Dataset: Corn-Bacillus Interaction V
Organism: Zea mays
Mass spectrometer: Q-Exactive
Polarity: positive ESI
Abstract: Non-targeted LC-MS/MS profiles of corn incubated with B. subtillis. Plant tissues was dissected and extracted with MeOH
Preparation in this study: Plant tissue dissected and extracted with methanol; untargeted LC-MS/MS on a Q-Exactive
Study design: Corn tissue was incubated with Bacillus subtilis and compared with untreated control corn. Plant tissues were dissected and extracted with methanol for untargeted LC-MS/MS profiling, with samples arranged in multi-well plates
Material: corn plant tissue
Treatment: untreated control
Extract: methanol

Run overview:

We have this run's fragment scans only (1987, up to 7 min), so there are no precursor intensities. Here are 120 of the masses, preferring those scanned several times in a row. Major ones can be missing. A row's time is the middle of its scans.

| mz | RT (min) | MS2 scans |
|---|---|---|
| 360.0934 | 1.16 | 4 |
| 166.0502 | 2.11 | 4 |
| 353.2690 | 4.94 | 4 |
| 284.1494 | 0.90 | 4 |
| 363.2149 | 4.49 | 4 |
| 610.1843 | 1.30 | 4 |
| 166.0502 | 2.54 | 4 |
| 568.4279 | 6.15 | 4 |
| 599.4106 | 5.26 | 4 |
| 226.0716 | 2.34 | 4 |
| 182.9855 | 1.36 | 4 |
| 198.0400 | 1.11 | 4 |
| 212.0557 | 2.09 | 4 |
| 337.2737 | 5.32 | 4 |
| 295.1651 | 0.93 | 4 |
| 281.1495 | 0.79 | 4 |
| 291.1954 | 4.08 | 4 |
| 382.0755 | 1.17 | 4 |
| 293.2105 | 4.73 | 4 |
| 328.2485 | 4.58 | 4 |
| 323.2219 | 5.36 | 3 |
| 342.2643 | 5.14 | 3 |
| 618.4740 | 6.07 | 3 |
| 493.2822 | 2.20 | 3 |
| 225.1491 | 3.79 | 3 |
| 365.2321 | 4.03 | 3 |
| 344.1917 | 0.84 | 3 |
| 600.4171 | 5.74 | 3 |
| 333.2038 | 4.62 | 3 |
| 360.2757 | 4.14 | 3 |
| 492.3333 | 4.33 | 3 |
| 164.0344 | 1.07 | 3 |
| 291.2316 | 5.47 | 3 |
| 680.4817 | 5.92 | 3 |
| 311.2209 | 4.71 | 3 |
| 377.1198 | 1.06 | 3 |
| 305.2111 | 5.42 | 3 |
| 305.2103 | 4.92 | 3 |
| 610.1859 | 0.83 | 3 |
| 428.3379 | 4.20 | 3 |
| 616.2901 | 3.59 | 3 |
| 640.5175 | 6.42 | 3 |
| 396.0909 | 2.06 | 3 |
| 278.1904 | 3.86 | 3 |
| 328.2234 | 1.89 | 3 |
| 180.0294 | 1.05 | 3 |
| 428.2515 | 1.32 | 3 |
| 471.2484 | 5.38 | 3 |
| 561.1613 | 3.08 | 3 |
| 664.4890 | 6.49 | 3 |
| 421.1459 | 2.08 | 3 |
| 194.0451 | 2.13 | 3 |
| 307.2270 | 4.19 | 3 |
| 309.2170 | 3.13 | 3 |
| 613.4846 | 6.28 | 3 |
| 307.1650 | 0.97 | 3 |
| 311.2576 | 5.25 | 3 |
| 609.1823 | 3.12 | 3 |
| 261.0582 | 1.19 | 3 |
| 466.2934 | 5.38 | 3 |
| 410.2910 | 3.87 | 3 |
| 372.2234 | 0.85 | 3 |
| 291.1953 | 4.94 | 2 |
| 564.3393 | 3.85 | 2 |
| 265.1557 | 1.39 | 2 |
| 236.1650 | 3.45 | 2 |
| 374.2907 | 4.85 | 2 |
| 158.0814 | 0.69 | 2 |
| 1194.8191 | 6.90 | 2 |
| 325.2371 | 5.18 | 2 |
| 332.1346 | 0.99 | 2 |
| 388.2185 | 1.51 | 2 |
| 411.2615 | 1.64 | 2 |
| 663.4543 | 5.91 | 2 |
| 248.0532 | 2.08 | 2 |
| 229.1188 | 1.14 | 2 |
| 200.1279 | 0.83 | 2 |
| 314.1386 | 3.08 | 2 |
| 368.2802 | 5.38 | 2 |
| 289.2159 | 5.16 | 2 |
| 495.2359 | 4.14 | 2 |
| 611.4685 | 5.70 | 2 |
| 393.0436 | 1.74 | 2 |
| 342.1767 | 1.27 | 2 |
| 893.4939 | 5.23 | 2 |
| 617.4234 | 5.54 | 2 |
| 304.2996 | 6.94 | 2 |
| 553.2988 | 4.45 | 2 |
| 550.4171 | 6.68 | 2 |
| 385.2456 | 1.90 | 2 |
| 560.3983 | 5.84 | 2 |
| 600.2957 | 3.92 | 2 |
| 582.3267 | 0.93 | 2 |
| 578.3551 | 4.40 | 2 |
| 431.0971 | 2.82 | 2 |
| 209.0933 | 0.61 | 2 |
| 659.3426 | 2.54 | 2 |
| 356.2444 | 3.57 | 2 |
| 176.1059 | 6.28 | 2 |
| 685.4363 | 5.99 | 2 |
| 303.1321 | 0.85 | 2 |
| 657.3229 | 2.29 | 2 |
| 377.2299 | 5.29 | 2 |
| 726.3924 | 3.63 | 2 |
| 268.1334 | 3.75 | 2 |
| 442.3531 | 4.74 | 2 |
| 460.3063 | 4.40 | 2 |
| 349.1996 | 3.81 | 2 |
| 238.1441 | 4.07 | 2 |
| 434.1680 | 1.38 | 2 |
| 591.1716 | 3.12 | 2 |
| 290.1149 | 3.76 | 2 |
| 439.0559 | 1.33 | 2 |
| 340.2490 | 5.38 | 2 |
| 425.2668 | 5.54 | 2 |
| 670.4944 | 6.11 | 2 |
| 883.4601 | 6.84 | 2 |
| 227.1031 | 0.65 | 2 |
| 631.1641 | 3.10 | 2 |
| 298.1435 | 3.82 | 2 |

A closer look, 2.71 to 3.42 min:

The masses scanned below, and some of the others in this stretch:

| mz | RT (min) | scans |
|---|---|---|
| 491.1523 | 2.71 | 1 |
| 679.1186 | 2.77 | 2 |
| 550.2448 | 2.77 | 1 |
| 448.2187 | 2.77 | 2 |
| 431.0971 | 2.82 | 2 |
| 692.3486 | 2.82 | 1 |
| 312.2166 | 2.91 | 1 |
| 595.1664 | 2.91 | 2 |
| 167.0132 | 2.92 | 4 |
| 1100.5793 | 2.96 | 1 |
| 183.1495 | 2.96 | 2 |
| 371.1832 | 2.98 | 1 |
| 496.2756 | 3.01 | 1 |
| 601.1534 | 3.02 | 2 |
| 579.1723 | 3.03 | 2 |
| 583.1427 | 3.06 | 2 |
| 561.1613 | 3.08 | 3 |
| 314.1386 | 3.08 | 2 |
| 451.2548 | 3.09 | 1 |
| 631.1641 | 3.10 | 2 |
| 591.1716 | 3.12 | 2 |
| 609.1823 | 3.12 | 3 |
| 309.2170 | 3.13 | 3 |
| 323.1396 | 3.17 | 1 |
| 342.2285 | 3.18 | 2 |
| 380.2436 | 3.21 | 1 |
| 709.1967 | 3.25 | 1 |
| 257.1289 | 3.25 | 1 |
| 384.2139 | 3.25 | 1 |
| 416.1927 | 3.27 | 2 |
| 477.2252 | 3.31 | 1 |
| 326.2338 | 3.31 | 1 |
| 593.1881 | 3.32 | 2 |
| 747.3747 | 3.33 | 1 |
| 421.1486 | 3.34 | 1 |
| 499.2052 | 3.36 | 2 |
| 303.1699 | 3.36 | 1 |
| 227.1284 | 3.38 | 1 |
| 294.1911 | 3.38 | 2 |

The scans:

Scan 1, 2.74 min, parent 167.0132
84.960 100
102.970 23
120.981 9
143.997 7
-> Likely inorganic or metal-containing ion. (p = 0.80)

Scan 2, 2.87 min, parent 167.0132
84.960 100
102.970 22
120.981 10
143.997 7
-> Likely inorganic or metal-containing ion. (p = 0.80)

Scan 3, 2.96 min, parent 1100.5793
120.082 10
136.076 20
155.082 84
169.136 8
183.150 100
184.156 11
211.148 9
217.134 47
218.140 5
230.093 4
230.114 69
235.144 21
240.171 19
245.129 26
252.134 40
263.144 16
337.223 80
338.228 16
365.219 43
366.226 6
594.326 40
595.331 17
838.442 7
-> Tentatively CCC(C)C(NC(=O)C1CCCN1C(=O)CNC(=O)C1CCCN1C(=O)C(Cc1ccccc1)NC(=O)C1CCCN1C(=O)C(Cc1ccc(O)cc1)NC(=O)C(N)C(C)C)C(=O)N1CCCC1C(=O)NC(CC(N)=O)C(=O)O or a related isomer (C55H77N11O13, [M+H]+). (p = 0.51).
Peak formulas, by exact mass:
136.076 = C8H10NO+
155.082 = C7H11N2O2+
183.150 = C10H19N2O+
211.148 = C16H19+
217.134 = C13H17N2O+
230.093 = C12H12N3O2+
230.114 = C9H16N3O4+
235.144 = C13H19N2O2+
240.171 = C12H22N3O2+
245.129 = C14H17N2O2+
252.134 = C12H18N3O3+
263.144 = C19H19O+
Candidates for C55H77N11O13 [M+H]+, with the chance of each:
CCC(C)C(NC(=O)C1CCCN1C(=O)CNC(=O)C1CCCN1C(=O)C(Cc1ccccc1)NC(=O)C1CCCN1C(=O)C(Cc1ccc(O)cc1)NC(=O)C(N)C(C)C)C(=O)N1CCCC1C(=O)NC(CC(N)=O)C(=O)O: 0.20
none of these: 0.80

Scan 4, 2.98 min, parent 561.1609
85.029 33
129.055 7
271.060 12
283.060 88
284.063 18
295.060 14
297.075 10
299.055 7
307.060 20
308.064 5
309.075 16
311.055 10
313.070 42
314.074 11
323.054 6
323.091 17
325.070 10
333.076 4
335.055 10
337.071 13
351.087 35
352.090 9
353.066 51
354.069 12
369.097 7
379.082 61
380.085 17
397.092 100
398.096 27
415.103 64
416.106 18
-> [M+H]+ of C27H28O13: cassiaoccidentalin A, CC1OC(c2c(O)cc3oc(-c4ccc(O)cc4)cc(=O)c3c2O)C(OC2OC(C)C(O)C(O)C2O)C(=O)C1O, or an isomer much like it. (p = 0.92).
Peak formulas, by exact mass:
85.029 = C4H5O2+
129.055 = C6H9O3+
271.060 = C15H11O5+
283.060 = C16H11O5+
295.060 = C17H11O5+
297.075 = C17H13O5+
299.055 = C16H11O6+
307.060 = C18H11O5+
309.075 = C18H13O5+
311.055 = C17H11O6+
313.070 = C17H13O6+
323.054 = C18H11O6+
323.091 = C19H15O5+
325.070 = C18H13O6+
333.076 = C20H13O5+
335.055 = C19H11O6+
337.071 = C19H13O6+
351.087 = C20H15O6+
353.066 = C19H13O7+
369.097 = C20H17O7+ (C7H12O6 lost)
379.082 = C21H15O7+ (C6H14O6 lost)
397.092 = C21H17O8+ (C6H12O5 lost)
415.103 = C21H19O9+ (C6H10O4 lost)
Candidates for C27H28O13 [M+H]+, with the chance of each:
cassiaoccidentalin A, CC1OC(c2c(O)cc3oc(-c4ccc(O)cc4)cc(=O)c3c2O)C(OC2OC(C)C(O)C(O)C2O)C(=O)C1O: 0.17
CC1OC(c2c(O)cc(O)c3c(=O)cc(-c4ccc(O)cc4)oc23)C(OC2OC(C)C(O)C(O)C2O)C(=O)C1O: 0.04
none of these: 0.79

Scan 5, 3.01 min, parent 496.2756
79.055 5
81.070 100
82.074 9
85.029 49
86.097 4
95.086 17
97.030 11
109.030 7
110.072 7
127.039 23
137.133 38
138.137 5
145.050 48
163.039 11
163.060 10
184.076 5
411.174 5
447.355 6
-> Tentatively Jasminoside N, CC(C)=CCCC(C)=CCOC1OC(COC2OC(CO)C(O)C(O)C2O)C(O)C(O)C1O or a related isomer (C22H38O11, [M+NH4]+). (p = 0.51). Class: Prenol lipids.
Peak formulas, by exact mass:
79.055 = C6H7+
81.070 = C6H9+
85.029 = C4H5O2+
95.086 = C7H11+
97.030 = C5H5O2+
127.039 = C6H7O3+
137.133 = C10H17+
145.050 = C6H9O4+
163.039 = C9H7O3+
163.060 = C6H11O5+
184.076 = C12H10NO+
Candidates for C22H38O11 [M+NH4]+, with the chance of each:
Jasminoside N, CC(C)=CCCC(C)=CCOC1OC(COC2OC(CO)C(O)C(O)C2O)C(O)C(O)C1O: 0.12
C=CC(C)(CCC=C(C)C)OC1OC(CO)C(OC2OC(CO)C(O)C(O)C2O)C(O)C1O: 0.09
CC(C)=CCCC(C)=CCOC1OC(CO)C(OC2OC(CO)C(O)C(O)C2O)C(O)C1O: 0.06
C=CC(C)(CCC=C(C)C)OC1OC(COC2OC(CO)C(O)C(O)C2O)C(O)C(O)C1O (in silico): 0.03
none of these: 0.70

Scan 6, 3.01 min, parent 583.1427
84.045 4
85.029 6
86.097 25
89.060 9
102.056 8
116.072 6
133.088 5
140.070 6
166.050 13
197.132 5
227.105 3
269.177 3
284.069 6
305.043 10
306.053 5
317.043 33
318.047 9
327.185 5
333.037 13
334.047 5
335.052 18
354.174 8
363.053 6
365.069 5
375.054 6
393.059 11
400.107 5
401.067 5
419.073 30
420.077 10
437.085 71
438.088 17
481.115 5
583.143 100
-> Elutes with scan 4, and together they fit one molecule, C27H28O13, as [M+H]+ there and [M+Na]+ here. From this scan alone: Neutral losses: C6H10O4 to 437.085. Fragments with one fitting formula: 89.060 C4H9O2+, 86.097 C5H12N+, 85.029 C4H5O2+, 84.045 C4H6NO+. Possible markers: 86.097 (leucine or isoleucine immonium). Tentative formulas, best first: C24H27N2O15+ 0.23.

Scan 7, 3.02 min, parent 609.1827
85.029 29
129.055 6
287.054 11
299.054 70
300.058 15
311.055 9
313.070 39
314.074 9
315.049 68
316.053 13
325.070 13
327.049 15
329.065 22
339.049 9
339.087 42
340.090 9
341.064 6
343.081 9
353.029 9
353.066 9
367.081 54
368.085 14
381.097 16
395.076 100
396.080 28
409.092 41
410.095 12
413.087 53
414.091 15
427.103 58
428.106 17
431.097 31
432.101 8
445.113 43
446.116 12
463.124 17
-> The ion is C28H33O15+. (p = 0.99). Class: Flavonoids.
Peak formulas, by exact mass:
85.029 = C4H5O2+
129.055 = C6H9O3+
287.054 = C15H11O6+
299.054 = C16H11O6+
311.055 = C17H11O6+
313.070 = C17H13O6+
315.049 = C16H11O7+
325.070 = C18H13O6+
327.049 = C17H11O7+
329.065 = C17H13O7+
339.049 = C18H11O7+
339.087 = C19H15O6+
343.081 = C18H15O7+
353.066 = C19H13O7+
367.081 = C20H15O7+
381.097 = C21H17O7+
413.087 = C21H17O9+ (C7H16O6 lost)
427.103 = C22H19O9+ (C6H14O6 lost)
431.097 = C21H19O10+ (C7H14O5 lost)
445.113 = C22H21O10+ (C6H12O5 lost)
463.124 = C22H23O11+ (C6H10O4 lost)

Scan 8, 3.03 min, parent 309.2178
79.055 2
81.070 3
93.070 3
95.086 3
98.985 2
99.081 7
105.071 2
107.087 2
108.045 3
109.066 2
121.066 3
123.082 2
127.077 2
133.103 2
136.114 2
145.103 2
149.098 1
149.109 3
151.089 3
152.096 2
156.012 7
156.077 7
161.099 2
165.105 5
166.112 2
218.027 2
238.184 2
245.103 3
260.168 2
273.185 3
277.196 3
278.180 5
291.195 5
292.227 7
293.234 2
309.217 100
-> Tentative composition C17H29N2O3+. This scan alone may not settle the call.

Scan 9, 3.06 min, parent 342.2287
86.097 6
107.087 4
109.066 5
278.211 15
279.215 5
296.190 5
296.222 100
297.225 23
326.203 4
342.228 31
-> Tentative composition C18H32NO5+. (p = 0.80).
Peak formulas, by exact mass:
86.097 = C5H12N+
278.211 = C17H28NO2+ (CH2O2 + H2O lost)
296.222 = C17H30NO3+ (CH2O2 lost)
342.228 = precursor

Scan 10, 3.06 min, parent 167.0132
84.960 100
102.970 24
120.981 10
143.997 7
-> Likely inorganic or metal-containing ion. (p = 0.80)

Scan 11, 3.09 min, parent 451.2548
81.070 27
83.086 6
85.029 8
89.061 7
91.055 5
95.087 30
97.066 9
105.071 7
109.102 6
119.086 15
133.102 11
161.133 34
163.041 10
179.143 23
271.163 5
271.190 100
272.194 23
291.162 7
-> Likely formula C21H38O10 ([M+H]+, ion C21H39O10+). (p = 0.96).
Peak formulas, by exact mass:
81.070 = C6H9+
83.086 = C6H11+
85.029 = C4H5O2+
89.061 = C4H9O2+
91.055 = C7H7+
95.087 = C7H11+
97.066 = C6H9O+
109.102 = C8H13+
119.086 = C9H11+
133.102 = C10H13+
161.133 = C12H17+
179.143 = C12H19O+
271.190 = C15H27O4+ (C6H12O6 lost)

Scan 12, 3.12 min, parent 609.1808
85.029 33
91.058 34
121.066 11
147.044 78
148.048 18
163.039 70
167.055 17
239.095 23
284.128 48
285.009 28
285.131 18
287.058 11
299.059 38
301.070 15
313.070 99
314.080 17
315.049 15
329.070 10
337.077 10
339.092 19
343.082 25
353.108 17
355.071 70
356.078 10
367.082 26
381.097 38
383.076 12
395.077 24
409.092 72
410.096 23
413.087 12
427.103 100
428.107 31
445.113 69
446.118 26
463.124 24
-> Likely formula C28H32O15 ([M+H]+, ion C28H33O15+). (p = 0.94).
Peak formulas, by exact mass:
85.029 = C4H5O2+
147.044 = C9H7O2+
163.039 = C9H7O3+
167.055 = C5H11O6+
285.009 = C7H9O12+
301.070 = C16H13O6+
313.070 = C17H13O6+
314.080 = C17H14O6+•
315.049 = C16H11O7+
329.070 = C10H17O12+
337.077 = C12H17O11+
339.092 = C12H19O11+
343.082 = C18H15O7+
353.108 = C13H21O11+
367.082 = C20H15O7+
381.097 = C21H17O7+
383.076 = C20H15O8+
413.087 = C21H17O9+ (C7H16O6 lost)
427.103 = C22H19O9+ (C6H14O6 lost)
445.113 = C22H21O10+ (C6H12O5 lost)
463.124 = C22H23O11+ (C6H10O4 lost)

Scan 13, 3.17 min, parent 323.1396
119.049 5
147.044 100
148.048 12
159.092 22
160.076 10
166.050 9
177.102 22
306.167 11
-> N-(p-Coumaroyl) serotonin, O=C(C=Cc1ccc(O)cc1)NCCc1c[nH]c2ccc(O)cc12; C19H18N2O3, [M+H]+. No standard was run. (p = 0.92).
Peak formulas, by exact mass:
119.049 = C8H7O+ (piece *C=Cc1ccc(O)cc1)
147.044 = C9H7O2+ coumaroyl acylium
159.092 = C10H11N2+ (C9H8O3 lost)
160.076 = C10H10NO+ (piece *CCc1c[nH]c2ccc(O)cc12)
166.050 = C8H8NO3+ (C11H11N lost)
177.102 = C10H13N2O+ (piece *NCCc1c[nH]c2ccc(O)cc12)
Candidates for C19H18N2O3 [M+H]+, with the chance of each:
N-(p-Coumaroyl) serotonin, O=C(C=Cc1ccc(O)cc1)NCCc1c[nH]c2ccc(O)cc12: 0.92
none of these: 0.08

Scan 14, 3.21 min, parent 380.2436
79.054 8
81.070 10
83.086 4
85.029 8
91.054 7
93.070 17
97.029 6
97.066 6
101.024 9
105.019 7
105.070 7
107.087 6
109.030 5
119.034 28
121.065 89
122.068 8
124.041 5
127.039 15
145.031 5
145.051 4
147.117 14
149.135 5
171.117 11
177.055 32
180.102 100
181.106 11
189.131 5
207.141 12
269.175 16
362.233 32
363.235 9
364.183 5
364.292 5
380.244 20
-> Tentative composition C21H34NO5+. (p = 0.56).
Peak formulas, by exact mass:
79.054 = C6H7+
81.070 = C6H9+
83.086 = C6H11+
85.029 = C4H5O2+
91.054 = C7H7+
93.070 = C7H9+
97.029 = C5H5O2+
97.066 = C6H9O+
101.024 = C4H5O3+
105.070 = C8H9+
119.034 = C4H7O4+
121.065 = C8H9O+
127.039 = C6H7O3+
147.117 = C11H15+
171.117 = C13H15+
177.055 = C10H9O3+
180.102 = C10H14NO2+
269.175 = C15H25O4+ (C6H9NO lost)
362.233 = C21H32NO4+ (H2O lost)
380.244 = precursor

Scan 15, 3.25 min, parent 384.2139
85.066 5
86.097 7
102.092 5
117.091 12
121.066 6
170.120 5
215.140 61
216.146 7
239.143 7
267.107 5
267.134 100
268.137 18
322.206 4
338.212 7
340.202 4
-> Likely formula C18H29N3O6 ([M+H]+, ion C18H30N3O6+). (p = 0.94).
Peak formulas, by exact mass:
85.066 = C5H9O+
86.097 = C5H12N+
102.092 = C5H12NO+
117.091 = C6H13O2+
215.140 = C10H19N2O3+ (C8H11NO3 lost)
239.143 = C17H19O+
267.134 = C13H19N2O4+ (C5H11NO2 lost)

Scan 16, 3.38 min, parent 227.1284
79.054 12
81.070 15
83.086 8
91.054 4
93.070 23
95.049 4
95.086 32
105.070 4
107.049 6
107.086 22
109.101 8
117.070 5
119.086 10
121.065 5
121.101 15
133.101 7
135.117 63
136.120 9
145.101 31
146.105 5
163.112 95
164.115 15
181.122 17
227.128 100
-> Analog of Dodecanedioic acid (O=C(O)CCCCCCCCCCC(=O)O); mass difference -4.0313, -H4. Formula C12H18O4, [M+H]+. Treat the relationship as a lead only.
Peak formulas, by exact mass:
79.054 = C6H7+ (C6H12O4 lost)
81.070 = C6H9+ (C6H10O4 lost)
83.086 = C6H11+ (C6H8O4 lost)
91.054 = C7H7+ (C5H12O4 lost)
93.070 = C7H9+ (C5H10O4 lost)
95.049 = C6H7O+ (C6H12O3 lost)
95.086 = C7H11+ (C5H8O4 lost)
105.070 = C8H9+ (C4H10O4 lost)
107.049 = C7H7O+ (C5H12O3 lost)
107.086 = C8H11+ (C4H8O4 lost)
109.101 = C8H13+ (C4H6O4 lost)
117.070 = C9H9+
119.086 = C9H11+ (C3H8O4 lost)
121.065 = C8H9O+ (C4H10O3 lost)
133.101 = C10H13+ (C2H6O4 lost)
135.117 = C10H15+ (C2H4O4 lost)
145.101 = C11H13+
163.112 = C11H15O+ (CH2O2 + H2O lost)
181.122 = C11H17O2+ (CH2O2 lost)
227.128 = precursor

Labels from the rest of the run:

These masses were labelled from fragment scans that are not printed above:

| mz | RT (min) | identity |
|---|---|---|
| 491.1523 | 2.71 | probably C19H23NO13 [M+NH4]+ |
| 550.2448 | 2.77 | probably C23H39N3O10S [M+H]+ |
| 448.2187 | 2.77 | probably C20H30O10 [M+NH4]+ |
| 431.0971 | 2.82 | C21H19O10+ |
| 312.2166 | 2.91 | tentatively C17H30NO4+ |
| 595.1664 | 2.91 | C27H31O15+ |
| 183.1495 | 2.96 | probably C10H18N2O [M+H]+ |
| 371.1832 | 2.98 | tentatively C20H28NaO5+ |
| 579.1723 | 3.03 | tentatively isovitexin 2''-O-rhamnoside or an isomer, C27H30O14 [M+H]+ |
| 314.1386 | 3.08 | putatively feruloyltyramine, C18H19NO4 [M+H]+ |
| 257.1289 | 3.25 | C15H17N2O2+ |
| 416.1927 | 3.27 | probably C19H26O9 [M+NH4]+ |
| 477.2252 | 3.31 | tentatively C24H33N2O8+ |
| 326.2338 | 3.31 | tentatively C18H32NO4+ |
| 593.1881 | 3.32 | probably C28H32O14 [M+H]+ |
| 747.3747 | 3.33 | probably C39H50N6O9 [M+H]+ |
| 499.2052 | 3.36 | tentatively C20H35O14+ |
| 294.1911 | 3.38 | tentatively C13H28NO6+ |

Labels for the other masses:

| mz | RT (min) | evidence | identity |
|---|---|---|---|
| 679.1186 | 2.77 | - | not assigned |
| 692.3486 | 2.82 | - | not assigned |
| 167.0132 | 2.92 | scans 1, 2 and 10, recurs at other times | probably an inorganic or metal-containing ion (perhaps background, or a peak's tail) |
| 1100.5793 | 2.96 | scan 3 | tentatively CCC(C)C(NC(=O)C1CCCN1C(=O)CNC(=O)C1CCCN1C(=O)C(Cc1ccccc1)NC(=O)C1CCCN1C(=O)C(Cc1ccc(O)cc1)NC(=O)C(N)C(C)C)C(=O)N1CCCC1C(=O)NC(CC(N)=O)C(=O)O or an isomer, C55H77N11O13 [M+H]+ |
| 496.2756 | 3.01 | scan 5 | tentatively Jasminoside N or an isomer, C22H38O11 [M+NH4]+ |
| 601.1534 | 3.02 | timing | probably [M+Na]+ of the molecule that gives 579.1723 (tentatively isovitexin 2''-O-rhamnoside or an isomer) |
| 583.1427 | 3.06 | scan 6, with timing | probably [M+Na]+ of the molecule that gives 561.1613 (cassiaoccidentalin A or an isomer) |
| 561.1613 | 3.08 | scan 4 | cassiaoccidentalin A or an isomer, C27H28O13 [M+H]+ |
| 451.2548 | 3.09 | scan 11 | probably C21H38O10 [M+H]+ |
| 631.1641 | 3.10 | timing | probably [M+Na]+ of the molecule that gives 609.1823 (C28H32O15) |
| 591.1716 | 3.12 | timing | probably [M+H-H2O]+ of the molecule that gives 609.1823 (C28H32O15) |
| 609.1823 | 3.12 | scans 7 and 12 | probably C28H32O15 [M+H]+ |
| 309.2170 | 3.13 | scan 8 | tentatively C17H29N2O3+ |
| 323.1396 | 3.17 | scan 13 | N-(p-Coumaroyl) serotonin, C19H18N2O3 [M+H]+ |
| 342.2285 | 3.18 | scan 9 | tentatively C18H32NO5+ |
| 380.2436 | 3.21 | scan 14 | tentatively C21H34NO5+ |
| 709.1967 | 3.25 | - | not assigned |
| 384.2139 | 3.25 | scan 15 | probably C18H29N3O6 [M+H]+ |
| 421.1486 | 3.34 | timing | probably [M+Na]+ of the molecule that gives 416.1927 (C19H26O9) |
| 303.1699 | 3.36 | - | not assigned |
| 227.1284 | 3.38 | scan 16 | probably C12H18O4 [M+H]+ |

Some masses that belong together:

- At 3.03 min, 2 masses probably come from one molecule, tentatively isovitexin 2''-O-rhamnoside or an isomer (C27H30O14): 579.1723 [M+H]+ and 601.1534 [M+Na]+.
- At 3.08 min, 2 masses probably come from one molecule, cassiaoccidentalin A or an isomer (C27H28O13): 561.1613 [M+H]+ and 583.1427 [M+Na]+.
- At 3.12 min, 3 masses probably come from one molecule, C28H32O15: 609.1823 [M+H]+, 631.1641 [M+Na]+ and 591.1716 [M+H-H2O]+.
- At 3.27 min, 2 masses probably come from one molecule, C19H26O9: 416.1927 [M+NH4]+ and 421.1486 [M+Na]+.